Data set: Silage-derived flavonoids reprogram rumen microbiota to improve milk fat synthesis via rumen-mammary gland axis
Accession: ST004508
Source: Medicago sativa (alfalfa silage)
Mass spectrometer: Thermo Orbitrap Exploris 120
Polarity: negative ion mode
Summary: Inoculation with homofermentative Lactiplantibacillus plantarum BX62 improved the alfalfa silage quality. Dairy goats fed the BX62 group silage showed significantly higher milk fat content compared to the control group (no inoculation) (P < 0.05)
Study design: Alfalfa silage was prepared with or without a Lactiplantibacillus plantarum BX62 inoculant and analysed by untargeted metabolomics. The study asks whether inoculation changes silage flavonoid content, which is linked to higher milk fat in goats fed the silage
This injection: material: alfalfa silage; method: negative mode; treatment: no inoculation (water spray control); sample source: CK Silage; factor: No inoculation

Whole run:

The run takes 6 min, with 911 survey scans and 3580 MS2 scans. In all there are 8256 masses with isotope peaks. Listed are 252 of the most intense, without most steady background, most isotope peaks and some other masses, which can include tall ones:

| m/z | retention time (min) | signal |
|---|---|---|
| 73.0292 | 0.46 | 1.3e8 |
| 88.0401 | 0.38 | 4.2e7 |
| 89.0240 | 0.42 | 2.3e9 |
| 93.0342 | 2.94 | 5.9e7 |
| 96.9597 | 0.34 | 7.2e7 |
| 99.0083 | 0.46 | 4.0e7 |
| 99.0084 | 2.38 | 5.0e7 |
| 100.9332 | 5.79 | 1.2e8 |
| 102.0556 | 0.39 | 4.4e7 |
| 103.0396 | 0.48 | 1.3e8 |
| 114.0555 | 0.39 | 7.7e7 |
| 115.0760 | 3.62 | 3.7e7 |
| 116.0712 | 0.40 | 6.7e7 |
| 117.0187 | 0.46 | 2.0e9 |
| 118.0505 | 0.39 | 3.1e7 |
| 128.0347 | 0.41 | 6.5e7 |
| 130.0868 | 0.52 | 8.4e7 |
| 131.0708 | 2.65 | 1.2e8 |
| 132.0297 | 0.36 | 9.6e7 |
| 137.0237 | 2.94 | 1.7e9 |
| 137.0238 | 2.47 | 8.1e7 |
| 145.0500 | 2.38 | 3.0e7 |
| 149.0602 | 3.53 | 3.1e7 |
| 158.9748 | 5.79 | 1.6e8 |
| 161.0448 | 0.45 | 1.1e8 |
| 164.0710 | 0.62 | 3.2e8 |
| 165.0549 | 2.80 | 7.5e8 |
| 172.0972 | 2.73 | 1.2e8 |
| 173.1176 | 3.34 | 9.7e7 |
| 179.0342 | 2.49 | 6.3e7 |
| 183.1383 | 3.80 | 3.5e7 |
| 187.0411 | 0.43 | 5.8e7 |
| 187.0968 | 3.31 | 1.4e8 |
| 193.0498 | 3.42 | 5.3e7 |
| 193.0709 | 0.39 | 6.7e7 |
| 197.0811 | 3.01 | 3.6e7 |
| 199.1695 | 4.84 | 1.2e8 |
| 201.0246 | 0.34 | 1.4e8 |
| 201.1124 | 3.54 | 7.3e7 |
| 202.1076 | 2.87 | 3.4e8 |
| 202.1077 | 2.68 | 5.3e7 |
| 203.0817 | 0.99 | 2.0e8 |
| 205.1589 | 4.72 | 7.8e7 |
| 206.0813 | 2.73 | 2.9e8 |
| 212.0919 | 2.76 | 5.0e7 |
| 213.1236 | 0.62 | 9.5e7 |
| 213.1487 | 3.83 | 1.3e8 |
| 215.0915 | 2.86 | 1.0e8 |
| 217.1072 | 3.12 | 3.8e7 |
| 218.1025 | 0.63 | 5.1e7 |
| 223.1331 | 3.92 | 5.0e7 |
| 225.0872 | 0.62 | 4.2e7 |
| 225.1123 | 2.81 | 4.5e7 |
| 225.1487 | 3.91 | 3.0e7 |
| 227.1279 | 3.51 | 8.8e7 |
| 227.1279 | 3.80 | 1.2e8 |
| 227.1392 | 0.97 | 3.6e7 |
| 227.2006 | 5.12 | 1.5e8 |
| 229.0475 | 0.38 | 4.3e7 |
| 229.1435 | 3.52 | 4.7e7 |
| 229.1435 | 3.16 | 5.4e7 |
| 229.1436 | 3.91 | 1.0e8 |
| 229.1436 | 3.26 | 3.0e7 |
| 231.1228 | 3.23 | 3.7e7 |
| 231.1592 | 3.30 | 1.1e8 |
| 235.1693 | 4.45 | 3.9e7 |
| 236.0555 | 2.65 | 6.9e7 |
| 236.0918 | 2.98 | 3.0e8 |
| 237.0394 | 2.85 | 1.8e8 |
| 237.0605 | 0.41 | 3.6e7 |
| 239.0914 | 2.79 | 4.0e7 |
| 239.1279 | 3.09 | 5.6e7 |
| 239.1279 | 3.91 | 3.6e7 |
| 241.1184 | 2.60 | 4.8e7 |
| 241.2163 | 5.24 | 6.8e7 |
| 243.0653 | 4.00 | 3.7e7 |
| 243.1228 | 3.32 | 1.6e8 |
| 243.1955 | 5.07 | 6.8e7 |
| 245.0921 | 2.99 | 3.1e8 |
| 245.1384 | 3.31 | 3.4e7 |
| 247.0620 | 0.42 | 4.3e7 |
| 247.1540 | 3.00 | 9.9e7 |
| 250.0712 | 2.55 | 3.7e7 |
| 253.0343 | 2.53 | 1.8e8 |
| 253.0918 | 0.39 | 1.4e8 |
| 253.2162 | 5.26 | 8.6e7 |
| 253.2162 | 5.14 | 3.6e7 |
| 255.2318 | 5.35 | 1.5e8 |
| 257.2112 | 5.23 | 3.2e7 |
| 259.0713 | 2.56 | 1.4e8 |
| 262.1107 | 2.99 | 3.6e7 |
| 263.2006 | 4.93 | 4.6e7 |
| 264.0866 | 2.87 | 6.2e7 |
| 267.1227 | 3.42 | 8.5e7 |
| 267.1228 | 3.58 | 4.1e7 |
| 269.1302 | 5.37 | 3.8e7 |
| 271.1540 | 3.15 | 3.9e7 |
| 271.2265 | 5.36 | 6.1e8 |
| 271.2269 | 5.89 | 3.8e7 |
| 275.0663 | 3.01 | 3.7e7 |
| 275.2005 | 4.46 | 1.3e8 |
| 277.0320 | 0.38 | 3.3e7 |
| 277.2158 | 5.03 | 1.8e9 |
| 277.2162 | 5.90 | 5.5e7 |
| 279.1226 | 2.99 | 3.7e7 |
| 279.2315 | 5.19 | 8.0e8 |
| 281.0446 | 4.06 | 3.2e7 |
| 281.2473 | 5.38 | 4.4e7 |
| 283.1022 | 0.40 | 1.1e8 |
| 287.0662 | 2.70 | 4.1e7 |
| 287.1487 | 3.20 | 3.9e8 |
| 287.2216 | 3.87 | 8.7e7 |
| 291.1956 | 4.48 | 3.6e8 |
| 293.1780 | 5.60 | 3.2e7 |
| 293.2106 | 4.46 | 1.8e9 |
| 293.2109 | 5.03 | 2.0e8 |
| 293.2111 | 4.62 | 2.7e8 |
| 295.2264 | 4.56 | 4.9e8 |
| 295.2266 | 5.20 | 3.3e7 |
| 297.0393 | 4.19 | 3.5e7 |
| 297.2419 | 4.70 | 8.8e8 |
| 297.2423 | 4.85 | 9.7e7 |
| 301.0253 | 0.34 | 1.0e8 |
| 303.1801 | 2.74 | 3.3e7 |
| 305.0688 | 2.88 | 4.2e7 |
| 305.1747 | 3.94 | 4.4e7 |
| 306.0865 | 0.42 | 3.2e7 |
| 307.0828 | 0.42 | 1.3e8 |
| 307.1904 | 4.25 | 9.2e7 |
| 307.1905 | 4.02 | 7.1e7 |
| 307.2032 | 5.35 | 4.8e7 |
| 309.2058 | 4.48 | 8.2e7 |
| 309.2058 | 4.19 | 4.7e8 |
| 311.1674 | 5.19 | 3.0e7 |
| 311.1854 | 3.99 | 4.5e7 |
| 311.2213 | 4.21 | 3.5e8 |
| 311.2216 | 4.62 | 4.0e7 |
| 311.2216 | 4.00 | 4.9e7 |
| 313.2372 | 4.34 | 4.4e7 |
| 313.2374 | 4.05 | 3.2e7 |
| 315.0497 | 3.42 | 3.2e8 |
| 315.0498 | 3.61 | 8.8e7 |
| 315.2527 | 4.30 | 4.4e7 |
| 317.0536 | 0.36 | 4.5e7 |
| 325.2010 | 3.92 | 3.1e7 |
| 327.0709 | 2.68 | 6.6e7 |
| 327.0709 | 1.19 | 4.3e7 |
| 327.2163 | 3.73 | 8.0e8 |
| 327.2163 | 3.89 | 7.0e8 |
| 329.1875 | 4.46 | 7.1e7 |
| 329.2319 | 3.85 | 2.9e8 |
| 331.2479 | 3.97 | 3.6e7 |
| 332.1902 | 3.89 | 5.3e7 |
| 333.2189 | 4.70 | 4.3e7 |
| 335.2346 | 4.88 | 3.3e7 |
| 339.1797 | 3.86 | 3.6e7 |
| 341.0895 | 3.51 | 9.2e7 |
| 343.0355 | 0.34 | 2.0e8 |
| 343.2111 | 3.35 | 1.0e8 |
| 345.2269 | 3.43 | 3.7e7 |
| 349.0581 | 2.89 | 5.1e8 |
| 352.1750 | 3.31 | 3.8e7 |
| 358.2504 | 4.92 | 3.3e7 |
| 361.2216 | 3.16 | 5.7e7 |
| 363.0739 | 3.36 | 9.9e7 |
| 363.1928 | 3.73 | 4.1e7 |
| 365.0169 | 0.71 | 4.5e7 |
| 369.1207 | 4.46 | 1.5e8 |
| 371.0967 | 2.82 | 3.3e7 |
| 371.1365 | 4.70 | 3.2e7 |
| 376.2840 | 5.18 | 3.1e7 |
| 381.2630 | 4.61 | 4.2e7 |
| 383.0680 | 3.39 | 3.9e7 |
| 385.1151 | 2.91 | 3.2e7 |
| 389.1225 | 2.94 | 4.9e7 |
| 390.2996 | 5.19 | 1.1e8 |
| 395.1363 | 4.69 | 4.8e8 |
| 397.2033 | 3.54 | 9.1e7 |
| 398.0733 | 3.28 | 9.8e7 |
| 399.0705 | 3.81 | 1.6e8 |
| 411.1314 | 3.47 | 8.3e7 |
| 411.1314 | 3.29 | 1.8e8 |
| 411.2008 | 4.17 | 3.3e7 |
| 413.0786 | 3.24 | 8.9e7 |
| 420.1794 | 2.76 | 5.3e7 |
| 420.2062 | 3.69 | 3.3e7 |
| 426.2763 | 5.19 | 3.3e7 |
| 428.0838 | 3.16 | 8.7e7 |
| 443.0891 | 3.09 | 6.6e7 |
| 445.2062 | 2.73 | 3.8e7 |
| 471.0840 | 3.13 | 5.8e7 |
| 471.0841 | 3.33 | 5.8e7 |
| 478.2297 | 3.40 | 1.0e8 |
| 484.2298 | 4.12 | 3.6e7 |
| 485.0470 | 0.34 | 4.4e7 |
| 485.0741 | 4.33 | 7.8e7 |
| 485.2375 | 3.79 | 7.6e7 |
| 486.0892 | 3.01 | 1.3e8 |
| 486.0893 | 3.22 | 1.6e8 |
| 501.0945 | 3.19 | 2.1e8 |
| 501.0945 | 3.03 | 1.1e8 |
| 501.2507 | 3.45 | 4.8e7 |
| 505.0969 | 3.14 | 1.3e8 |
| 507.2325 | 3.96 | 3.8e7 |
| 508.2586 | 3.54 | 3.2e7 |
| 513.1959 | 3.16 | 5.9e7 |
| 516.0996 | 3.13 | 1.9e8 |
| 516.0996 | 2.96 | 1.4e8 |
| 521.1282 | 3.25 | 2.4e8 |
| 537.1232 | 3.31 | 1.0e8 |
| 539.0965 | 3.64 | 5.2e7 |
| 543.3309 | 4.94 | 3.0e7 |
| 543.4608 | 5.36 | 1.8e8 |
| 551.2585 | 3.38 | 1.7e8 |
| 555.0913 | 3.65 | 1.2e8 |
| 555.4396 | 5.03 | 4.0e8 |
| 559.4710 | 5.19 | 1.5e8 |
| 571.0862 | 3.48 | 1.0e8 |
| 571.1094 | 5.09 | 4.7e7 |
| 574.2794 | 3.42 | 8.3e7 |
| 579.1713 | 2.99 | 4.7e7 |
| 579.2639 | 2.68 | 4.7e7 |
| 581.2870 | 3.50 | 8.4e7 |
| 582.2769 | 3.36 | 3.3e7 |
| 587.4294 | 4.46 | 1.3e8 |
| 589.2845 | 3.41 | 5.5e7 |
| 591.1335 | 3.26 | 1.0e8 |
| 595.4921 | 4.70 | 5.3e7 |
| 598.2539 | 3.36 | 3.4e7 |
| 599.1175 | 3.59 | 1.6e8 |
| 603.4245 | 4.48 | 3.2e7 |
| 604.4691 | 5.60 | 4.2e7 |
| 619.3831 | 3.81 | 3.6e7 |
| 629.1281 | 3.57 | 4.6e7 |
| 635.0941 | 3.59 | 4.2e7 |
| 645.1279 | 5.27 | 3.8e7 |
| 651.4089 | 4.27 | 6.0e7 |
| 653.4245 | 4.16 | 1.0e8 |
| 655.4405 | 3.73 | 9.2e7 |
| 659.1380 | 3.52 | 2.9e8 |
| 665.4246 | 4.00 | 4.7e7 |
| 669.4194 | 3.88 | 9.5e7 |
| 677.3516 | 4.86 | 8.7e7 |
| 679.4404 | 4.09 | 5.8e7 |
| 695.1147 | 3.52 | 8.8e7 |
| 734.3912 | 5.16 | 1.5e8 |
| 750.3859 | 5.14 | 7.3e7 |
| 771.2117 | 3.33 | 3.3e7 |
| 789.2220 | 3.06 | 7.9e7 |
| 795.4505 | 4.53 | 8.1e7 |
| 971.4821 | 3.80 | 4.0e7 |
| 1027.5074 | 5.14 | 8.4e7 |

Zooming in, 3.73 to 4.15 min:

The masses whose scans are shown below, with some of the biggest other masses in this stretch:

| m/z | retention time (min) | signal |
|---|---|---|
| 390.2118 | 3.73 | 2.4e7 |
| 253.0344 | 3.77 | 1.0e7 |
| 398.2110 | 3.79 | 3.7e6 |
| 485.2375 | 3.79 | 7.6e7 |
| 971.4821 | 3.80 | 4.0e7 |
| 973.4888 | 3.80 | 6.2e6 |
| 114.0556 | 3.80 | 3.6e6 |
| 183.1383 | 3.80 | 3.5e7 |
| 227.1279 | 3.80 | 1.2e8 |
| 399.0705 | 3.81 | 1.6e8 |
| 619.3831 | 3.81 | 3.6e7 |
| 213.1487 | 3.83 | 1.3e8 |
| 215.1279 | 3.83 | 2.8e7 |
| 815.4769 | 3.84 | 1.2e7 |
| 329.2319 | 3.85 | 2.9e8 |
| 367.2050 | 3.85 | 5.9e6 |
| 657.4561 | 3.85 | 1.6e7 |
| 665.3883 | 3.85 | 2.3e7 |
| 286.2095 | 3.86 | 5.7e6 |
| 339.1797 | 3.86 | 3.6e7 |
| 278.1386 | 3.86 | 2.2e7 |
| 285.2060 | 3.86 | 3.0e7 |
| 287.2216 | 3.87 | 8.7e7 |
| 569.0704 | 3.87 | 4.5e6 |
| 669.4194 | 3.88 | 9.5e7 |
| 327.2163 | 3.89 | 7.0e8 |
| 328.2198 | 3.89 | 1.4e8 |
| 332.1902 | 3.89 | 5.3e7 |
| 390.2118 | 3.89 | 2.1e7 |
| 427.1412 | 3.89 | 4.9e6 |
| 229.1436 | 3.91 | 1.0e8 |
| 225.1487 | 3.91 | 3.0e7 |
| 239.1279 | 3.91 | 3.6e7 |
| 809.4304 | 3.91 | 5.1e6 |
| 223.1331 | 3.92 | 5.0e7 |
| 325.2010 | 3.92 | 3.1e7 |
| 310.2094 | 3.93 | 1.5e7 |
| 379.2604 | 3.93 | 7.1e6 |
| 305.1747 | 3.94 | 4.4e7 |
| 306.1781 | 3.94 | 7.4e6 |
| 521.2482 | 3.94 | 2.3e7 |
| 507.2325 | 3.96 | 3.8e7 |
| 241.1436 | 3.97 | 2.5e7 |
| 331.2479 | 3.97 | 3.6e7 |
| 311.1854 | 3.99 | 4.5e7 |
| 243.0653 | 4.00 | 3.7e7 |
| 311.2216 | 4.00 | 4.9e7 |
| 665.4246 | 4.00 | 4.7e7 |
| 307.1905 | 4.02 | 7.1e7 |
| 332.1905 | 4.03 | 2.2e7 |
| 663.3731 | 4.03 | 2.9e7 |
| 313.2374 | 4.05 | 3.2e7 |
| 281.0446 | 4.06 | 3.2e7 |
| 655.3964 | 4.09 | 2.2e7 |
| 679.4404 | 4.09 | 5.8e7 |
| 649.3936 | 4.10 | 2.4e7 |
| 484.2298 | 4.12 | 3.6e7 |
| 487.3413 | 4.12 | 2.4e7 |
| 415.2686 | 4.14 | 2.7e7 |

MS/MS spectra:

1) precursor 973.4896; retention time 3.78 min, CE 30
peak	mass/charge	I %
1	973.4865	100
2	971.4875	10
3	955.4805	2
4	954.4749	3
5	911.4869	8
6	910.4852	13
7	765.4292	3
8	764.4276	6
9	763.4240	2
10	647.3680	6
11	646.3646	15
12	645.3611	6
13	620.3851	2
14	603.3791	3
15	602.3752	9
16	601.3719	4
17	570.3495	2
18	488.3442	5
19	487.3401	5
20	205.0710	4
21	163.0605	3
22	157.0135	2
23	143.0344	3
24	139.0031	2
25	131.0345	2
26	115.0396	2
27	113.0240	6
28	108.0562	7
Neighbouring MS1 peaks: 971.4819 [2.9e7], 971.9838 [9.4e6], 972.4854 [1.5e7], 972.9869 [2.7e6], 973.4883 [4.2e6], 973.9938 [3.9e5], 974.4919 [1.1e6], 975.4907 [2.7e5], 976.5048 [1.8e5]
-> Losses from the precursor: H2O to 955.4805. Low-mass fragments fit 163.0605 C6H11O5-, 157.0135 C6H5O5-, 143.0344 C6H7O4-, 131.0345 C5H7O4-, 115.0396 C5H7O3-, 113.0240 C5H5O3-, 108.0562 C5H6N3-.

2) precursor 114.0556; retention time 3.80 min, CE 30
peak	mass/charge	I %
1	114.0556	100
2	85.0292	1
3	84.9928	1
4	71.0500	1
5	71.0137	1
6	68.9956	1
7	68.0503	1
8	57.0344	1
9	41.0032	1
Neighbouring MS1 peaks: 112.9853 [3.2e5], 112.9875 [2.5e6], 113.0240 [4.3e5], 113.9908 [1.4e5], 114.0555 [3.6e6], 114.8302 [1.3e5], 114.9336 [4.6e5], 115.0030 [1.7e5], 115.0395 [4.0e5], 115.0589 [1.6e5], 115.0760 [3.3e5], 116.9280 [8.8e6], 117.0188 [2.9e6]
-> The ion is C5H8NO2-. (p = 0.99).
Peak assignments:
41.0032 C2HO-
57.0344 C3H5O-
68.0503 C4H6N-
71.0137 C3H3O2-
71.0500 C4H7O-
85.0292 C4H5O2-
114.0556 C5H8NO2- precursor

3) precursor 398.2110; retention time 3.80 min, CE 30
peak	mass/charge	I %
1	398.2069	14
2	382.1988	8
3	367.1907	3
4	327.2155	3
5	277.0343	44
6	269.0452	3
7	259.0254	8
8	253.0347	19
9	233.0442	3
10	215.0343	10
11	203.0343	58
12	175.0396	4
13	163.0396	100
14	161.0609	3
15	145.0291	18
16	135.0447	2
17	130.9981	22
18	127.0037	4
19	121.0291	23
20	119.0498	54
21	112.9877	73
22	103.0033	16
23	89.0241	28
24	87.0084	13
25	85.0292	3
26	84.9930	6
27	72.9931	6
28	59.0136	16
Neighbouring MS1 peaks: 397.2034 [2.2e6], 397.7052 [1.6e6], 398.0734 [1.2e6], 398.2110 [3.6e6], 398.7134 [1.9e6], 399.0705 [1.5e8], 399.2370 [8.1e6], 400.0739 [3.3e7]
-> Low-mass fragments fit 103.0033 C3H3O4-, 89.0241 C3H5O3-, 87.0084 C3H3O3-, 72.9931 C2HO3-, 59.0136 C2H3O2-. The spectrum may be mixed.

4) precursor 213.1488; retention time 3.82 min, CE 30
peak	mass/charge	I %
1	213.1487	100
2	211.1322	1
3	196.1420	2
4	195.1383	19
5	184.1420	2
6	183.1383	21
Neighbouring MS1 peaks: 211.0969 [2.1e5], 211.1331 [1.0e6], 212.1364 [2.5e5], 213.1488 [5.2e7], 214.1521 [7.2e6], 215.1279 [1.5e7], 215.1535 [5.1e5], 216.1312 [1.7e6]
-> Likely formula C12H22O3 ([M-H]-, ion C12H21O3-). (p = 1.00).
Peak assignments:
183.1383 C11H19O2-
195.1383 C12H19O2-
213.1487 C12H21O3- precursor

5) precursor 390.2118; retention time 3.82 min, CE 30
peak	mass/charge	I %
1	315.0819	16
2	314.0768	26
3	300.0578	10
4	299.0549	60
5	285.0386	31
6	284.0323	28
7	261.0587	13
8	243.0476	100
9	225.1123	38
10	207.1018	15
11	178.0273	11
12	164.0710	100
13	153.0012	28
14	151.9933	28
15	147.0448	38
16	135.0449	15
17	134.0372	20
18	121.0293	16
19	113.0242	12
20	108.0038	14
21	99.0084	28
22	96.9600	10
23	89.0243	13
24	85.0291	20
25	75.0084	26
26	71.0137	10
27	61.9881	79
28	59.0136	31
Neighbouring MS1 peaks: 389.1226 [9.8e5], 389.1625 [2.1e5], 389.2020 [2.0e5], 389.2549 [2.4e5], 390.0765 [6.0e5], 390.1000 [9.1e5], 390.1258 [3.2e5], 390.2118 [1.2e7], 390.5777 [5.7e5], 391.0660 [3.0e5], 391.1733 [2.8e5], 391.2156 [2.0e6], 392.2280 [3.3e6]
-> Low-mass fragments fit 113.0242 C5H5O3-, 99.0084 C4H3O3-, 89.0243 C3H5O3-, 85.0291 C4H5O2-, 75.0084 C2H3O3-, 71.0137 C3H3O2-, 59.0136 C2H3O2-.

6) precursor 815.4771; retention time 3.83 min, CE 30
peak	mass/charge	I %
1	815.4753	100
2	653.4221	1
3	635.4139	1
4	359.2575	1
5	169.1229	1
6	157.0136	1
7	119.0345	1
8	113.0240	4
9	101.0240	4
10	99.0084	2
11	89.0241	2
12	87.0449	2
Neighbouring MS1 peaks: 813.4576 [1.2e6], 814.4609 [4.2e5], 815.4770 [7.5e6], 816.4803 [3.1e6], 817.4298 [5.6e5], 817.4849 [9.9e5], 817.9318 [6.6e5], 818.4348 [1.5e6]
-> Tentative composition C42H71O15-. (p = 0.67).
Peak assignments:
87.0449 C4H7O2-
89.0241 C3H5O3-
99.0084 C4H3O3-
101.0240 C4H5O3-
113.0240 C5H5O3-
119.0345 C4H7O4-
157.0136 C6H5O5-
169.1229 C10H17O2-
359.2575 C23H35O3-
635.4139 C36H59O9-
815.4753 C42H71O15- precursor

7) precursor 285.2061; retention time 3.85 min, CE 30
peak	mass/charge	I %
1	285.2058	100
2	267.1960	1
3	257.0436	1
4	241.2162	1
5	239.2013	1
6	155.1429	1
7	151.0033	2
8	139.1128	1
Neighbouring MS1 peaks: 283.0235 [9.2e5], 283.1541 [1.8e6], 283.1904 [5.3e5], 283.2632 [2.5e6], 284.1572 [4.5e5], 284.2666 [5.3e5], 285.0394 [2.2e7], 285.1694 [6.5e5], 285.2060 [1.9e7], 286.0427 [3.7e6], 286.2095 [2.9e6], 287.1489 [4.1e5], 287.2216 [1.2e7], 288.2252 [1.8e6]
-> The ion is C16H29O4-. (p = 1.00) Likely class: Fatty Acyls. The spectrum may be mixed.
Peak assignments:
139.1128 C9H15O-
155.1429 C10H19O-
239.2013 C15H27O2-
241.2162 C15H29O2-
267.1960 C16H27O3-
285.2058 C16H29O4- precursor

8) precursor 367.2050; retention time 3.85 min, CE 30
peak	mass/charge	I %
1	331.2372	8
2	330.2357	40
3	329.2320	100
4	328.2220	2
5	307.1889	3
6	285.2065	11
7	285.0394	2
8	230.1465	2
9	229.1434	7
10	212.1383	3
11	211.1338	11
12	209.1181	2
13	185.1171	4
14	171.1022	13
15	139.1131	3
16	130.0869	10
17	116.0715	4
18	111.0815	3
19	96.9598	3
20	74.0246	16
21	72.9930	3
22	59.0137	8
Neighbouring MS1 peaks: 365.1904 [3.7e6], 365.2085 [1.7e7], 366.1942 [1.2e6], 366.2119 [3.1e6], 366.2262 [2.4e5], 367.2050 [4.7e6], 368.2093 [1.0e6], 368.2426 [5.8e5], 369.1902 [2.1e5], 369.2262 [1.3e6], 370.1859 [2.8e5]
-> Low-mass fragments fit 171.1022 C9H15O3-, 130.0869 C6H12NO2-, 74.0246 C2H4NO2-, 59.0137 C2H3O2-.

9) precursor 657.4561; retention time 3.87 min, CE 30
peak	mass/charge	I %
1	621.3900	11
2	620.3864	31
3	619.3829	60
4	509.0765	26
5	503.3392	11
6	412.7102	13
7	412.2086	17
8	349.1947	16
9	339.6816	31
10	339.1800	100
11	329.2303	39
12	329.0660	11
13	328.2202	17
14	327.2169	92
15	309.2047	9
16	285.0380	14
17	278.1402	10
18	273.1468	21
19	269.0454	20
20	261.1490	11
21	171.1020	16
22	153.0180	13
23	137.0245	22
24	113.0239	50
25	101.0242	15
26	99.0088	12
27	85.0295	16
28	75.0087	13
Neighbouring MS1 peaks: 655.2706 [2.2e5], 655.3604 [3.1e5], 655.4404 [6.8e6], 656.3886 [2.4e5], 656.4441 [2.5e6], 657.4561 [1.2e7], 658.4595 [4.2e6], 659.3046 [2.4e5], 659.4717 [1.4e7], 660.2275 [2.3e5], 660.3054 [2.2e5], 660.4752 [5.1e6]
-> Tentative composition C36H65O10-. (p = 0.51).
Peak assignments:
75.0087 C2H3O3-
85.0295 C4H5O2-
99.0088 C4H3O3-
101.0242 C4H5O3-
113.0239 C5H5O3-
137.0245 C7H5O3-
153.0180 C7H5O4-
171.1020 C9H15O3-
261.1490 C16H21O3-
327.2169 C18H31O5-
339.1800 C18H27O6-
349.1947 C27H25-
412.2086 C21H32O8-•

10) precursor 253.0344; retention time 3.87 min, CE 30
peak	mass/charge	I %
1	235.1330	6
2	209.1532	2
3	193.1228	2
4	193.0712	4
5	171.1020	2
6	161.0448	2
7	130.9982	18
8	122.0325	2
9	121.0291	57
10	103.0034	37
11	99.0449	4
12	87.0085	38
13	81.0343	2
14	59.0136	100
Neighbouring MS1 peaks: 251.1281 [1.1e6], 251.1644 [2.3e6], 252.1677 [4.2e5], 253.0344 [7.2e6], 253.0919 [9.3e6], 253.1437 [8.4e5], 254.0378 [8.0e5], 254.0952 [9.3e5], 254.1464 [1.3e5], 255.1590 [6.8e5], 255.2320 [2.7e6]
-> Tentatively Benzoyl meso-tartaric acid, O=C(OC(C(=O)O)C(O)C(=O)O)c1ccccc1 (C11H10O7, [M-H]-). (p = 0.66) The spectrum may be mixed.
Peak assignments:
59.0136 C2H3O2-
87.0085 C3H3O3-
103.0034 C3H3O4-
121.0291 C7H5O2-
130.9982 C4H3O5-
Ranked candidates for C11H10O7 [M-H]-:
Benzoyl meso-tartaric acid, O=C(OC(C(=O)O)C(O)C(=O)O)c1ccccc1: 0.66
4-benzoyloxy-2,3-dihydroxy-4-oxobutanoic acid, O=C(OC(=O)C(O)C(O)C(=O)O)c1ccccc1: 0.08
something else: 0.26

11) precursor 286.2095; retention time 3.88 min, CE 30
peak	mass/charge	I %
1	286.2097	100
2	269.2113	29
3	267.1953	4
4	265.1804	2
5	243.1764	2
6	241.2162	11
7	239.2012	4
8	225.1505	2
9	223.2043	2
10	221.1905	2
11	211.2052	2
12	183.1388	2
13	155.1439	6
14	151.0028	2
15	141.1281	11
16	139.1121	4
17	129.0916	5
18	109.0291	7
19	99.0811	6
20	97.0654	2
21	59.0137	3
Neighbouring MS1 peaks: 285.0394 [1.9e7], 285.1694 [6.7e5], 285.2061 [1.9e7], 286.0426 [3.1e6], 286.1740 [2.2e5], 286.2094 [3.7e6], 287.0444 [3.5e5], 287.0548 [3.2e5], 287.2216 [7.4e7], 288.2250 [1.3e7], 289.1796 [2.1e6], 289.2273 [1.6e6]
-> Likely formula C16H30O4 ([M-H]-, ion C16H29O4-). (p = 0.92) Likely class: Fatty Acyls. The selected precursor is its M+1 isotope peak.

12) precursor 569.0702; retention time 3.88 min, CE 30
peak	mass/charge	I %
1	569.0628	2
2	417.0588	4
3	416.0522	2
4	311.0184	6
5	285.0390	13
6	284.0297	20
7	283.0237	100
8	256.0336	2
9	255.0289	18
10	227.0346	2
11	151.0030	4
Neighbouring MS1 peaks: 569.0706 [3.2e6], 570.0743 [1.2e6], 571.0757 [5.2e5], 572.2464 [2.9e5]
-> Tentatively O=c1c(OOc2c(-c3ccc(O)cc3)oc3cc(O)cc(O)c3c2=O)c(-c2ccc(O)cc2)oc2cc(O)cc(O)c12 (C30H18O12, [M-H]-). (p = 0.58). Likely class: Flavonoids.
Peak assignments:
285.0390 C15H9O6-
417.0588 C23H13O8-
Ranked candidates for C30H18O12 [M-H]-:
O=c1c(OOc2c(-c3ccc(O)cc3)oc3cc(O)cc(O)c3c2=O)c(-c2ccc(O)cc2)oc2cc(O)cc(O)c12: 0.58
O=c1c(O)c(-c2ccc(OOc3ccc(-c4oc5cc(O)cc(O)c5c(=O)c4O)cc3)cc2)oc2cc(O)cc(O)c12: 0.07
O=C1c2c(O)cc(O)cc2OC2(c3ccc(O)cc3)Oc3cc(O)c4c(=O)c(O)c(-c5ccc(O)cc5)oc4c3C12O: 0.04
O=c1c(O)c(-c2ccc(O)cc2)oc2cc(O)cc(OOc3cc(O)cc4oc(-c5ccc(O)cc5)c(O)c(=O)c34)c12: 0.04
O=C1c2c(O)cc(O)cc2OC12Oc1cc(O)c3c(=O)c(O)c(-c4ccc(O)cc4)oc3c1C2(O)c1ccc(O)cc1: 0.03
something else: 0.24

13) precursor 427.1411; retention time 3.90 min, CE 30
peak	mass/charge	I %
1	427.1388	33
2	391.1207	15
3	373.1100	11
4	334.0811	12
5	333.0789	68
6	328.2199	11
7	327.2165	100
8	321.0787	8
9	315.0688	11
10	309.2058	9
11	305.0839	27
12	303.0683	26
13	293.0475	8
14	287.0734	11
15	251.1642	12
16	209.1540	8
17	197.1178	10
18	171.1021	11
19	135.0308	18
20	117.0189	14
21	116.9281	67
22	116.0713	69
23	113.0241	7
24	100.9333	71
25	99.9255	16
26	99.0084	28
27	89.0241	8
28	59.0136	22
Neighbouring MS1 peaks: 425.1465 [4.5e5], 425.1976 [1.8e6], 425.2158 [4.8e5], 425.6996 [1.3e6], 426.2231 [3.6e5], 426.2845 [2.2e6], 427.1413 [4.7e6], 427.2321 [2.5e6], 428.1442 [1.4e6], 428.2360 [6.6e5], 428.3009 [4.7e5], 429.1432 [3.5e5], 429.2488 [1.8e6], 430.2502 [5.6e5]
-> Losses from the precursor: 2 H2O to 391.1207, 3 H2O to 373.1100. Low-mass fragments fit 171.1021 C9H15O3-, 135.0308 C5H3N4O-, 117.0189 C4H5O4-, 116.0713 C5H10NO2-, 113.0241 C5H5O3-, 99.0084 C4H3O3-, 89.0241 C3H5O3-, 59.0136 C2H3O2-.

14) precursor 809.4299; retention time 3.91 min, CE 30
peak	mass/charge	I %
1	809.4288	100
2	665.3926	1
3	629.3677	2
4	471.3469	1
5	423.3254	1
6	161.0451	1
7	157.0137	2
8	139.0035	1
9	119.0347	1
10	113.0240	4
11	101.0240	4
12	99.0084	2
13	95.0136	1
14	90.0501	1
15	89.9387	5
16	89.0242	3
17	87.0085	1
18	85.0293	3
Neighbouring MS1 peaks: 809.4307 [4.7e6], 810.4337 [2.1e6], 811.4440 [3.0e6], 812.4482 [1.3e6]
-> Tentative composition C42H65O15-. (p = 0.87).
Peak assignments:
85.0293 C4H5O2-
87.0085 C3H3O3-
89.0242 C3H5O3-
95.0136 C5H3O2-
99.0084 C4H3O3-
101.0240 C4H5O3-
113.0240 C5H5O3-
119.0347 C4H7O4-
157.0137 C6H5O5-
161.0451 C6H9O5-
423.3254 C29H43O2-
471.3469 C30H47O4-
629.3677 C36H53O9-
809.4288 C42H65O15- precursor

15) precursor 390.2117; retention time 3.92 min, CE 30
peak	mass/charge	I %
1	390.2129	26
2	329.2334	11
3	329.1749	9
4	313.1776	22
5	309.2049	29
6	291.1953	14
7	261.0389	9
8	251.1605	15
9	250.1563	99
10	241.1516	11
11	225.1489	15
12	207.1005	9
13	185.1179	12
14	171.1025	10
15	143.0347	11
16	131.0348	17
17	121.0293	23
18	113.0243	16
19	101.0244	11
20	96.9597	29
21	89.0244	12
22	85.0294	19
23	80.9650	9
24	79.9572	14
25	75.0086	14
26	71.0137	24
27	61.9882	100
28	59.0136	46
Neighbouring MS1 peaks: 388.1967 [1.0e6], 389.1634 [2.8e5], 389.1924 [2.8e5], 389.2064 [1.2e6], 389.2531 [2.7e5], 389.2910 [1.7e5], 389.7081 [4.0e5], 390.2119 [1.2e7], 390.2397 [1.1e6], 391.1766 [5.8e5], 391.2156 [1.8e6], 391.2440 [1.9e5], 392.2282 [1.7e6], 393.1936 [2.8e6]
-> Ranked ion formulas (unconfirmed): C18H32NO8-, score 0.89. Assuming C18H32NO8-: fragments: 225.1489 C13H21O3-, 185.1179 C10H17O3-, 171.1025 C9H15O3-, 143.0347 C6H7O4-, 131.0348 C5H7O4-, 121.0293 C7H5O2-, 113.0243 C5H5O3-, 101.0244 C4H5O3-, 89.0244 C3H5O3-, 85.0294 C4H5O2-, 75.0086 C2H3O3-, 71.0137 C3H3O2-, 59.0136 C2H3O2-.

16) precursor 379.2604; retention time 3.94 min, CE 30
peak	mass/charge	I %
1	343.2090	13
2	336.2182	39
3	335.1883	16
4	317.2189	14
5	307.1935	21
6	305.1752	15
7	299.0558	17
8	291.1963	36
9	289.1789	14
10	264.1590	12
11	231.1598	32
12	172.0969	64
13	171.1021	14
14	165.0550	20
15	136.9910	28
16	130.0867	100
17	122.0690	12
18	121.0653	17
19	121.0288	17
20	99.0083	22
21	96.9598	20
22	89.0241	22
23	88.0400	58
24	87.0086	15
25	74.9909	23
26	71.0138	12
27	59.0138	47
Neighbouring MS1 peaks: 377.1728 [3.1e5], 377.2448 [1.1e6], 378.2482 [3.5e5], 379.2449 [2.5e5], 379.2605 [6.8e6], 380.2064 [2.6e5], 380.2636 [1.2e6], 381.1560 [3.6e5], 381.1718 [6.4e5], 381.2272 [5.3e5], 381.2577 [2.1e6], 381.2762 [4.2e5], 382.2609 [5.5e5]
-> Low-mass fragments fit 172.0969 C8H14NO3-, 171.1021 C9H15O3-, 130.0867 C6H12NO2-, 121.0653 C8H9O-, 99.0083 C4H3O3-, 89.0241 C3H5O3-, 88.0400 C3H6NO2-, 87.0086 C3H3O3-, 71.0138 C3H3O2-, 59.0138 C2H3O2-.

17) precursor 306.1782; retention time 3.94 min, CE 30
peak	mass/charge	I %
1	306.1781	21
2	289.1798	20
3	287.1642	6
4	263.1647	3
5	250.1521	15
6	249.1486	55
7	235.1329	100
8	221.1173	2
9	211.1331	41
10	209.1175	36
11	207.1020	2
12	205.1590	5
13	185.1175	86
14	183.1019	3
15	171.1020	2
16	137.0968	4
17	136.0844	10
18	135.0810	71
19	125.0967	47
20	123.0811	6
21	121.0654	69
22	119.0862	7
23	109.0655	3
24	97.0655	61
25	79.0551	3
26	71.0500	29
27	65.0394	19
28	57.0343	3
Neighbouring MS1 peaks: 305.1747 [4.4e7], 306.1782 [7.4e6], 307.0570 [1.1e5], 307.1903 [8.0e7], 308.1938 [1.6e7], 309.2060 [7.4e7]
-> Likely formula C18H26O4 ([M-H]-, ion C18H25O4-). The selected precursor is its M+1 isotope peak. (p = 0.90)

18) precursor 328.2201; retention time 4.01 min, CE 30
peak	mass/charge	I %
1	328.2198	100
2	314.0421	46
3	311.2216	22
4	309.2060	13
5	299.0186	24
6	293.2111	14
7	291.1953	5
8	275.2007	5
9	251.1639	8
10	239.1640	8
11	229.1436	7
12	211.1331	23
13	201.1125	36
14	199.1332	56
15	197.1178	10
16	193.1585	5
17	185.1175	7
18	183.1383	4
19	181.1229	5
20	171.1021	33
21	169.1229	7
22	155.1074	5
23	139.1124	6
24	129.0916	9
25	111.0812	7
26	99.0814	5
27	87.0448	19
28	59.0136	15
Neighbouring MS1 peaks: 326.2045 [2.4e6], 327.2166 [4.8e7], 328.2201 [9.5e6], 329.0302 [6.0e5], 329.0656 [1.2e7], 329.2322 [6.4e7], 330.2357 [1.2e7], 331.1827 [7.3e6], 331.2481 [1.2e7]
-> A weak lead: FA 18:2;O3, C18H32O5, [M-H]-. The selected precursor is its M+1 isotope peak. (p = 0.58)

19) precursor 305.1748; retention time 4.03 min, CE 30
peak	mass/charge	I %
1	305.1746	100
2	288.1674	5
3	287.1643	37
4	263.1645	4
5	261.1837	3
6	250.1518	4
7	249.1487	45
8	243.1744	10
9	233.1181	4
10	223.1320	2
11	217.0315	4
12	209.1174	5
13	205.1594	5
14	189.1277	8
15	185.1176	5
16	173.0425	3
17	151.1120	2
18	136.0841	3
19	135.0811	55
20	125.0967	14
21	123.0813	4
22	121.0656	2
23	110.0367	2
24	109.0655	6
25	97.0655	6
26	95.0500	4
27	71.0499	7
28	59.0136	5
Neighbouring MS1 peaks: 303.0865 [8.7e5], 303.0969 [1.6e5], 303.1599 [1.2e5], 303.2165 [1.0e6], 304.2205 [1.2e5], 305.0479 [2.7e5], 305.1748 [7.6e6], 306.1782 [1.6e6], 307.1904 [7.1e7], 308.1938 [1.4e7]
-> The ion is C18H25O4-. (p = 1.00).
Peak assignments:
59.0136 C2H3O2-
71.0499 C4H7O-
95.0500 C6H7O-
97.0655 C6H9O-
109.0655 C7H9O-
121.0656 C8H9O-
123.0813 C8H11O-
125.0967 C8H13O-
135.0811 C9H11O-
151.1120 C10H15O-
185.1176 C10H17O3-
189.1277 C13H17O-
205.1594 C14H21O-
209.1174 C12H17O3-
233.1181 C14H17O3-
243.1744 C17H23O-
249.1487 C15H21O3-
263.1645 C16H23O3-
287.1643 C18H23O3-
305.1746 C18H25O4- precursor

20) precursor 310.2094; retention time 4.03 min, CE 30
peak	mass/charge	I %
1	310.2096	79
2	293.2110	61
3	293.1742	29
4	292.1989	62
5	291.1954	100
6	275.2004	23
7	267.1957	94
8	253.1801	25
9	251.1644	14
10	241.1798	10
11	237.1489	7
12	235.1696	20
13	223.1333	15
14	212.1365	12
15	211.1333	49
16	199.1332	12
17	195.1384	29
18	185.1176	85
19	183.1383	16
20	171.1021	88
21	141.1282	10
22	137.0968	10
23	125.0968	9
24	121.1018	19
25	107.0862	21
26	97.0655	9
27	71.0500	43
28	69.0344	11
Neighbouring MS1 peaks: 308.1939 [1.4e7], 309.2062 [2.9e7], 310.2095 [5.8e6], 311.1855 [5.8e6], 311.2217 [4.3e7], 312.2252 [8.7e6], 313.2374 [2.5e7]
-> Likely formula C18H30O4 ([M-H]-, ion C18H29O4-). The selected precursor is its M+1 isotope peak. (p = 0.90)

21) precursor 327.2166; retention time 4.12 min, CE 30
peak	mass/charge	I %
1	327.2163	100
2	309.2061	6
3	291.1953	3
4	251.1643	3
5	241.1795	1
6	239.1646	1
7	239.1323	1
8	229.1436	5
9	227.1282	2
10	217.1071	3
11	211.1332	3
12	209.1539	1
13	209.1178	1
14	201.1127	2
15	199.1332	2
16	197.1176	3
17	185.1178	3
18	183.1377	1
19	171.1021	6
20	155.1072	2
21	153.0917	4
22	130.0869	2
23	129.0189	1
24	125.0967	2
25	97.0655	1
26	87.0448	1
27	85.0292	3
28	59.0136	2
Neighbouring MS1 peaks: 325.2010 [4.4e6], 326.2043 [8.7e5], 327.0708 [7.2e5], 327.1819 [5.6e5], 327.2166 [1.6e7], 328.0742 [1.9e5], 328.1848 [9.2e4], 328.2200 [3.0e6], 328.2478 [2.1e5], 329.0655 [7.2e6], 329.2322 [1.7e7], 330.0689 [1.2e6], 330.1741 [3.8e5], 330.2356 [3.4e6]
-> The ion is C18H31O5-. (p = 1.00). Likely class: Fatty Acyls.
Peak assignments:
59.0136 C2H3O2-
85.0292 C4H5O2-
87.0448 C4H7O2-
97.0655 C6H9O-
125.0967 C8H13O-
129.0189 C5H5O4-
153.0917 C9H13O2-
155.1072 C9H15O2-
171.1021 C9H15O3-
183.1377 C11H19O2-
185.1178 C10H17O3-
197.1176 C11H17O3-
199.1332 C11H19O3-
201.1127 C10H17O4-
209.1178 C12H17O3-
209.1539 C13H21O2-
211.1332 C12H19O3-
217.1071 C10H17O5-
227.1282 C12H19O4-
229.1436 C12H21O4-
239.1646 C14H23O3-
241.1795 C14H25O3-
251.1643 C15H23O3-
291.1953 C18H27O3-
309.2061 C18H29O4-
327.2163 C18H31O5- precursor

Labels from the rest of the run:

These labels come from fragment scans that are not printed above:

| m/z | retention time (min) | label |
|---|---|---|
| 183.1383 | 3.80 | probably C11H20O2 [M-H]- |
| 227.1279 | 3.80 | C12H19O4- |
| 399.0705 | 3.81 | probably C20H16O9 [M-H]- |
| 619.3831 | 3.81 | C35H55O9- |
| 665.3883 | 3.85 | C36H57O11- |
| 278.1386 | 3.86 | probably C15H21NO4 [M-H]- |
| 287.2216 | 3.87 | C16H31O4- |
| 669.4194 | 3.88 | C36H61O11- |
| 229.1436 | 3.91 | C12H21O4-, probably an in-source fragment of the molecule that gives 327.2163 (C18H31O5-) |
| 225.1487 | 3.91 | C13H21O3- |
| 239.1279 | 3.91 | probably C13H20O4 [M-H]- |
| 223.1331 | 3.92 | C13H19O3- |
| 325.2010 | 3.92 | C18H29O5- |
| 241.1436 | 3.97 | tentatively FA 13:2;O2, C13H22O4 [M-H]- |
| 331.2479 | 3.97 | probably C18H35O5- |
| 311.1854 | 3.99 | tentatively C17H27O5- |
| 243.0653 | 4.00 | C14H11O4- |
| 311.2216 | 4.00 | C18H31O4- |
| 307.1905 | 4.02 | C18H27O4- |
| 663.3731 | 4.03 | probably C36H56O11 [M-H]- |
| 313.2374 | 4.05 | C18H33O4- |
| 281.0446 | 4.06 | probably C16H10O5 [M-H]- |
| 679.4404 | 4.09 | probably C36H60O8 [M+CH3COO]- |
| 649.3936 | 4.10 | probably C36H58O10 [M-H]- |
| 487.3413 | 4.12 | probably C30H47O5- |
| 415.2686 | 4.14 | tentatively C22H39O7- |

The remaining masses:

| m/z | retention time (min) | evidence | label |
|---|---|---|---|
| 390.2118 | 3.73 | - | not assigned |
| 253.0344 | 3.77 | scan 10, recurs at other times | tentatively Benzoyl meso-tartaric acid, C11H10O7 [M-H]- (the spectrum may be mixed) (perhaps background, or a peak's tail) |
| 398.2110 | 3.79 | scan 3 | not assigned |
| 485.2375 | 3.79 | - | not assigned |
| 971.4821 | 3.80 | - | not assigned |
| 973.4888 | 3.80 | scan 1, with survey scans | probably an isotope peak of 971.4821 |
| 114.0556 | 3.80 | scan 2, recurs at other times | C5H8NO2- (perhaps background, or a peak's tail) |
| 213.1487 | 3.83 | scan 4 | probably C12H22O3 [M-H]- |
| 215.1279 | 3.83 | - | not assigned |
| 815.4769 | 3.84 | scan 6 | tentatively C42H71O15- |
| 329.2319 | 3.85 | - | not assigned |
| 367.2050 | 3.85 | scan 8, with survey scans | probably an isotope peak of 365.2084 |
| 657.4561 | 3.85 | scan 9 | tentatively C36H65O10- |
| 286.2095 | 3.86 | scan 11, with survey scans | probably an isotope peak of 285.2060 |
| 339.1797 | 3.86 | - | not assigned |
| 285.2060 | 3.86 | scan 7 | C16H29O4- (the spectrum may be mixed) |
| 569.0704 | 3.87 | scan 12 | tentatively O=c1c(OOc2c(-c3ccc(O)cc3)oc3cc(O)cc(O)c3c2=O)c(-c2ccc(O)cc2)oc2cc(O)cc(O)c12, C30H18O12 [M-H]- |
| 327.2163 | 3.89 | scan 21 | C18H31O5- |
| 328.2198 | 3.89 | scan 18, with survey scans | probably an isotope peak of 327.2163 |
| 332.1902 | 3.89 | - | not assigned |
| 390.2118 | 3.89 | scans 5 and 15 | not assigned |
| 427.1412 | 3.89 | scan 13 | not assigned |
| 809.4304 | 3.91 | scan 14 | tentatively C42H65O15- |
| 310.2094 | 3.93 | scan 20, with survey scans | probably an isotope peak of 309.2060 |
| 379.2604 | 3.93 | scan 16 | not assigned |
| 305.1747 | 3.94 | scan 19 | C18H25O4- |
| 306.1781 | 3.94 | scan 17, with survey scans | probably an isotope peak of 305.1747 |
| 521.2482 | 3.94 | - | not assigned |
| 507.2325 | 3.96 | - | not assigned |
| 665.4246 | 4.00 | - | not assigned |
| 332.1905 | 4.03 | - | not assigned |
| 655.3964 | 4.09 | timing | probably [M+Cl]- of the molecule that gives 679.4404 (C36H60O8) |
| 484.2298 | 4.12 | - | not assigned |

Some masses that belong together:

- At 4.09 min, 2 masses probably come from one molecule, C36H60O8: 679.4404 [M+CH3COO]- and 655.3964 [M+Cl]-.